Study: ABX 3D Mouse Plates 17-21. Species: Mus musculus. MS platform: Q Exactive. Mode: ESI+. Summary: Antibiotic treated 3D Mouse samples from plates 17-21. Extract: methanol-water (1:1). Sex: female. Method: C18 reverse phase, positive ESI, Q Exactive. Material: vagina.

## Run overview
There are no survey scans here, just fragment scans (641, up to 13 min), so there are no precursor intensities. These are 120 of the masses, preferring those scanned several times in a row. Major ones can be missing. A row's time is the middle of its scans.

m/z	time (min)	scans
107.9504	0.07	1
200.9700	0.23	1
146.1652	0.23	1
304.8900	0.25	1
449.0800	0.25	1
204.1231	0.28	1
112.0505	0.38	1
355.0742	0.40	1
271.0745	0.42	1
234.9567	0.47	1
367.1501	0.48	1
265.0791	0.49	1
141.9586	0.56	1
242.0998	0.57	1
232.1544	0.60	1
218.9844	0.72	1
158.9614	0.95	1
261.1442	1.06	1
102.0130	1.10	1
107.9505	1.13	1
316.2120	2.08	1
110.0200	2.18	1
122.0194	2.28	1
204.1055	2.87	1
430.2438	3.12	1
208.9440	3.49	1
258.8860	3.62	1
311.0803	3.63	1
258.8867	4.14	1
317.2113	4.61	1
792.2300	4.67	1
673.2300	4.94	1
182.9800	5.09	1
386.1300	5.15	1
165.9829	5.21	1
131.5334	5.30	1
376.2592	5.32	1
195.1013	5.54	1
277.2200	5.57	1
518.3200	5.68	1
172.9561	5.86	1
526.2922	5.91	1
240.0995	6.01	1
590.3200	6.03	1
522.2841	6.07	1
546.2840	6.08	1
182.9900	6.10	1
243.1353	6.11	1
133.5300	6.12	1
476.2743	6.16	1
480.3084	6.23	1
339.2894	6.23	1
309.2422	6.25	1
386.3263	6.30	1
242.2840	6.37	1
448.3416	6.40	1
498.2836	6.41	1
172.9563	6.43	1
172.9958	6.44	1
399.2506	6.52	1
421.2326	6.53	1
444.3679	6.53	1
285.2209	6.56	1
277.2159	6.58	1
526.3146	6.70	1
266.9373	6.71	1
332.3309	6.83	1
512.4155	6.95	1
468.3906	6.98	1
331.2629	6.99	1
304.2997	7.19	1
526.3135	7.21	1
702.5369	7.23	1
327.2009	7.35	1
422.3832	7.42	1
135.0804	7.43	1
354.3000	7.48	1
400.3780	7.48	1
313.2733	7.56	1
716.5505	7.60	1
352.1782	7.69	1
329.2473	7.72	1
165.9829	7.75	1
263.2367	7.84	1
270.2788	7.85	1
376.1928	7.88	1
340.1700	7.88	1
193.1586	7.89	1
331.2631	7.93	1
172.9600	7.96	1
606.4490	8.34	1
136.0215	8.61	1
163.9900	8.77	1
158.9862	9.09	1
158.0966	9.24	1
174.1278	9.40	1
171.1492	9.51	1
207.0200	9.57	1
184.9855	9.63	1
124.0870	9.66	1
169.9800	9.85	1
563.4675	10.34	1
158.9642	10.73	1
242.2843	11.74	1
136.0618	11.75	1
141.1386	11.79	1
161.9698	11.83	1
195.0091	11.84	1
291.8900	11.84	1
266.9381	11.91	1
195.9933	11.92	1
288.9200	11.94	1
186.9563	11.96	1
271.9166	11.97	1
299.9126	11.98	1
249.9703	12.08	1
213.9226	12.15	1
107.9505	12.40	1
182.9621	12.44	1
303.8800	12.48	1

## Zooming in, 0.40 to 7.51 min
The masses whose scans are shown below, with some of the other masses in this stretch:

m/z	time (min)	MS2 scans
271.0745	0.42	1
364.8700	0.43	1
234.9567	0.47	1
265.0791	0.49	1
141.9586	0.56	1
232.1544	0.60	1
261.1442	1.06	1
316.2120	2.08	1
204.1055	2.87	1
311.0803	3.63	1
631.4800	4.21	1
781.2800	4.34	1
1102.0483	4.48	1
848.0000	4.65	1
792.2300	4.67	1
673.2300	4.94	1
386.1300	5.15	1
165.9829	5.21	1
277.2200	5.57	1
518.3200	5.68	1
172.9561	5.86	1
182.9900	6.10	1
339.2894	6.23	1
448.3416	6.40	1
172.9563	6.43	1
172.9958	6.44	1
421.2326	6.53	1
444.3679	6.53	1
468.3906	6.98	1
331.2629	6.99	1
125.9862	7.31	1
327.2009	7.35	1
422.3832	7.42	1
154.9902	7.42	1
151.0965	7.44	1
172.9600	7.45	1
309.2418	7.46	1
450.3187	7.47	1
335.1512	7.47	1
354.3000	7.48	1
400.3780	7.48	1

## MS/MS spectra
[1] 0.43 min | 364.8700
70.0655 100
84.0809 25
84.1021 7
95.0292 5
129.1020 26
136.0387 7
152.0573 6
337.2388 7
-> Small ions: 129.1020 C6H13N2O+, 84.0809 C5H10N+, 70.0655 C4H8N+. No formula scored well. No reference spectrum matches.

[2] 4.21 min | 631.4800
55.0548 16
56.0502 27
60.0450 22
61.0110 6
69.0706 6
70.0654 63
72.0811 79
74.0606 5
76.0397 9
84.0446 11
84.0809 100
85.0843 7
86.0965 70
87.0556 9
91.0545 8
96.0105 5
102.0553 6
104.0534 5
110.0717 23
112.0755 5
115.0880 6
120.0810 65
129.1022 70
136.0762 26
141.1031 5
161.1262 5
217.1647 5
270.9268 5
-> Small ions: 136.0762 C8H10NO+, 129.1022 C6H13N2O+, 120.0810 C8H10N+, 110.0717 C5H8N3+, 102.0553 C4H8NO2+, 91.0545 C7H7+, 87.0556 C3H7N2O+, 86.0965 C5H12N+, 84.0809 C5H10N+, 84.0446 C4H6NO+, 76.0397 C2H6NO2+, 72.0811 C4H10N+, 70.0654 C4H8N+, 55.0548 C4H7+. Candidate ion formulas, none certain: C34H68N2O6P+ 0.39. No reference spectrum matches.

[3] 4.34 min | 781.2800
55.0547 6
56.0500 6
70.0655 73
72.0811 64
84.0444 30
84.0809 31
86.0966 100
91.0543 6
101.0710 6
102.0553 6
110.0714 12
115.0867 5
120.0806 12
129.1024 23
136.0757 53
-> Small ions: 136.0757 C8H10NO+, 129.1024 C6H13N2O+, 120.0806 C8H10N+, 110.0714 C5H8N3+, 102.0553 C4H8NO2+, 101.0710 C4H9N2O+, 91.0543 C7H7+, 86.0966 C5H12N+, 84.0809 C5H10N+, 84.0444 C4H6NO+, 72.0811 C4H10N+, 70.0655 C4H8N+, 56.0500 C3H6N+, 55.0547 C4H7+. No formula scored well. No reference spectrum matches.

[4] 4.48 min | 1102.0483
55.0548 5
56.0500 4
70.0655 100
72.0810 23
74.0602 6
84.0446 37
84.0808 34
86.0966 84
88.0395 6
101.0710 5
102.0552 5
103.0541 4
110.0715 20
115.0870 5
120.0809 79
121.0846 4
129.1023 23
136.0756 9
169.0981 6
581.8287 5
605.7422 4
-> Small ions: 136.0756 C8H10NO+, 129.1023 C6H13N2O+, 120.0809 C8H10N+, 115.0870 C5H11N2O+, 110.0715 C5H8N3+, 102.0552 C4H8NO2+, 101.0710 C4H9N2O+, 88.0395 C3H6NO2+, 86.0966 C5H12N+, 84.0808 C5H10N+, 84.0446 C4H6NO+, 74.0602 C3H8NO+, 72.0810 C4H10N+, 70.0655 C4H8N+. No formula scored well. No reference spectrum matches.

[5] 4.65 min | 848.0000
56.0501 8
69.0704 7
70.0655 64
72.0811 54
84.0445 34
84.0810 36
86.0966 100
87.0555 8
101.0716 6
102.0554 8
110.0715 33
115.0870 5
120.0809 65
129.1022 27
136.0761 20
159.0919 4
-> Small ions: 136.0761 C8H10NO+, 129.1022 C6H13N2O+, 120.0809 C8H10N+, 110.0715 C5H8N3+, 102.0554 C4H8NO2+, 87.0555 C3H7N2O+, 86.0966 C5H12N+, 84.0810 C5H10N+, 84.0445 C4H6NO+, 72.0811 C4H10N+, 70.0655 C4H8N+, 69.0704 C5H9+, 56.0501 C3H6N+. No formula scored well. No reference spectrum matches.

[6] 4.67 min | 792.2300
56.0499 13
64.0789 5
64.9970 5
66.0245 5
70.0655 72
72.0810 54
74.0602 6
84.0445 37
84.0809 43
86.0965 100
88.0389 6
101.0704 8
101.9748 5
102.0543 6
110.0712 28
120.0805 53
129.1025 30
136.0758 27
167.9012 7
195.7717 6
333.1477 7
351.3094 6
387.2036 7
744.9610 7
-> Small ions: 136.0758 C8H10NO+, 129.1025 C6H13N2O+, 120.0805 C8H10N+, 110.0712 C5H8N3+, 101.0704 C4H9N2O+, 88.0389 C3H6NO2+, 86.0965 C5H12N+, 84.0809 C5H10N+, 84.0445 C4H6NO+, 74.0602 C3H8NO+, 72.0810 C4H10N+, 70.0655 C4H8N+, 56.0499 C3H6N+. No formula scored well. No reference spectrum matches.

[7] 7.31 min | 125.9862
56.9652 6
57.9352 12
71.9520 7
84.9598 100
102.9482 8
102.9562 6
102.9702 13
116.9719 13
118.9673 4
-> Likely inorganic or metal-containing ion.

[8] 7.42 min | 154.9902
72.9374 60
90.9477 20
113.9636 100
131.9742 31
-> Likely inorganic or metal-containing ion.

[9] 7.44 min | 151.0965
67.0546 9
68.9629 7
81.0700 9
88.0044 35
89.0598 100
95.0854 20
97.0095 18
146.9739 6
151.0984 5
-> [M+H]+ of C6H14O4, probably Triethylene glycol, OCCOCCOCCO.
Assigned peaks: 89.0598 = C4H9O2+ (*CCOCCO); 67.0546 = C5H7+
Structure candidates for C6H14O4 [M+H]+, most likely first: Triethylene glycol, OCCOCCOCCO 82%; none of these 18%

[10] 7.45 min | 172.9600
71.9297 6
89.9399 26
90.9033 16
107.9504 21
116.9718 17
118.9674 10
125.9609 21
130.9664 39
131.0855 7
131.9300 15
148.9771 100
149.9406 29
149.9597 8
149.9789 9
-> Likely inorganic or metal-containing ion.

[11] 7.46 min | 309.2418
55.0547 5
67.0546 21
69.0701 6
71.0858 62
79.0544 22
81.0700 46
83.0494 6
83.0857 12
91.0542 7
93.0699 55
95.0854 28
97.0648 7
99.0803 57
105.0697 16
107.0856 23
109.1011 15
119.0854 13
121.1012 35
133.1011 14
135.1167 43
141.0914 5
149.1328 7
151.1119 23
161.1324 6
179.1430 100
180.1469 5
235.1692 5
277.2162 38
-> Tentatively the lipid FA 18:3;O methyl ester (C19H32O3, [M+H]+).
Assigned peaks: 277.2162 = C18H29O2+ (CH4O lost); 235.1692 = C15H23O2+ (C4H10O lost); 179.1430 = C12H19O+; 161.1324 = C12H17+; 151.1119 = C10H15O+; 149.1328 = C11H17+; 141.0914 = C8H13O2+; 135.1167 = C10H15+; 133.1011 = C10H13+; 121.1012 = C9H13+; 119.0854 = C9H11+; 109.1011 = C8H13+; 107.0856 = C8H11+; 105.0697 = C8H9+; 99.0803 = C6H11O+; 97.0648 = C6H9O+; 95.0854 = C7H11+; 93.0699 = C7H9+; 91.0542 = C7H7+; 83.0857 = C6H11+; 83.0494 = C5H7O+; 81.0700 = C6H9+; 79.0544 = C6H7+; 71.0858 = C5H11+; 69.0701 = C5H9+; 67.0546 = C5H7+; 55.0547 = C4H7+

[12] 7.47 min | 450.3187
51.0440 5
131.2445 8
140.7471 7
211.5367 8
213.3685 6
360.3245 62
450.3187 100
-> Likely the lipid CAR 17:1;O (C24H45NO5, [M+Na]+). This ion alone may not settle the call.
Assigned peaks: 450.3187 = C24H45NNaO5+ (precursor); 360.3245 = C22H43NNaO+ (C2H2O4 lost)

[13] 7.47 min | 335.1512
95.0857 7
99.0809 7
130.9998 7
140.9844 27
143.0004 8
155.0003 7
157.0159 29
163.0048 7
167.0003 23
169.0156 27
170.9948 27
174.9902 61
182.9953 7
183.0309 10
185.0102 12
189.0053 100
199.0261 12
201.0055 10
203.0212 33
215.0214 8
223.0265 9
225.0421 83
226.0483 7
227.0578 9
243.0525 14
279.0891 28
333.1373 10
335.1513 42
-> Reads as nickel adduct ion (NiC16H27N3O+). This scan alone may not settle the call.

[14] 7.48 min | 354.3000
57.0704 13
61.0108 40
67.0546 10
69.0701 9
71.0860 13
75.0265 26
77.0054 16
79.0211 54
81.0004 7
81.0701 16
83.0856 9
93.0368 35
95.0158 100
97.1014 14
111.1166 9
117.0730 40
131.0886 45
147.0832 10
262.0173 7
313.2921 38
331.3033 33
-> Tentative composition C21H40NO3+. Some main peaks are unassigned, so the spectrum may be mixed.

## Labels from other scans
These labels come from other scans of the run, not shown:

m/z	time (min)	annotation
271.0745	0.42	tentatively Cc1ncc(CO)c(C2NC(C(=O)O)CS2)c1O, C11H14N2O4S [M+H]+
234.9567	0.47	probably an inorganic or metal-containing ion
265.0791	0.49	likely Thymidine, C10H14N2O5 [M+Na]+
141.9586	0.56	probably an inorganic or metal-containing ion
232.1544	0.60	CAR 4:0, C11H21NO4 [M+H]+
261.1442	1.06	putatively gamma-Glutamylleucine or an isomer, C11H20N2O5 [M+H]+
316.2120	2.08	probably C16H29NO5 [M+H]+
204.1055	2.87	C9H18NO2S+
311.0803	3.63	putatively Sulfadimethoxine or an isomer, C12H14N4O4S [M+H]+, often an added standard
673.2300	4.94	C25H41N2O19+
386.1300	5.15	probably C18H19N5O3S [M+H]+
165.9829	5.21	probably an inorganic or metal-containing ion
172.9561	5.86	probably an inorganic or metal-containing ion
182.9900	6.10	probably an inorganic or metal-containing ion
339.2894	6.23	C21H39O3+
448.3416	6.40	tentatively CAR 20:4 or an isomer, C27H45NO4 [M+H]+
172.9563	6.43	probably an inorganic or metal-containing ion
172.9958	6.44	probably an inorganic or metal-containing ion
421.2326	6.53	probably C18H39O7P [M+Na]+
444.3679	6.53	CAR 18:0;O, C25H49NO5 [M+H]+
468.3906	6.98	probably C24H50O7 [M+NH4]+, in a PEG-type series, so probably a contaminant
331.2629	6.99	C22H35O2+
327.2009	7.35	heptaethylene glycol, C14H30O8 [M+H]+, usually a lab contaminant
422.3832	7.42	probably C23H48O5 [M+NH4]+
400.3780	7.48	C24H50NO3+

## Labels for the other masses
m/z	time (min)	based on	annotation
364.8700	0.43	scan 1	unknown
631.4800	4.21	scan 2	unknown
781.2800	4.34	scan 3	unknown
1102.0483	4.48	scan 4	unknown
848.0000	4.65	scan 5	unknown
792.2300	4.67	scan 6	unknown
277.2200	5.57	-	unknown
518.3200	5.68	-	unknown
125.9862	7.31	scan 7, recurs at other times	probably an inorganic or metal-containing ion (perhaps background, or a peak's tail)
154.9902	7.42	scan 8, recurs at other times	probably an inorganic or metal-containing ion (perhaps background, or a peak's tail)
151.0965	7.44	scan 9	likely Triethylene glycol, C6H14O4 [M+H]+, usually a lab contaminant
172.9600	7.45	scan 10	probably an inorganic or metal-containing ion
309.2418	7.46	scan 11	tentatively FA 18:3;O methyl ester, C19H32O3 [M+H]+
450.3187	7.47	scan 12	likely CAR 17:1;O, C24H45NO5 [M+Na]+
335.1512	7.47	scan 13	probably a nickel adduct ion
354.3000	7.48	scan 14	tentatively C21H40NO3+ (the spectrum may be mixed)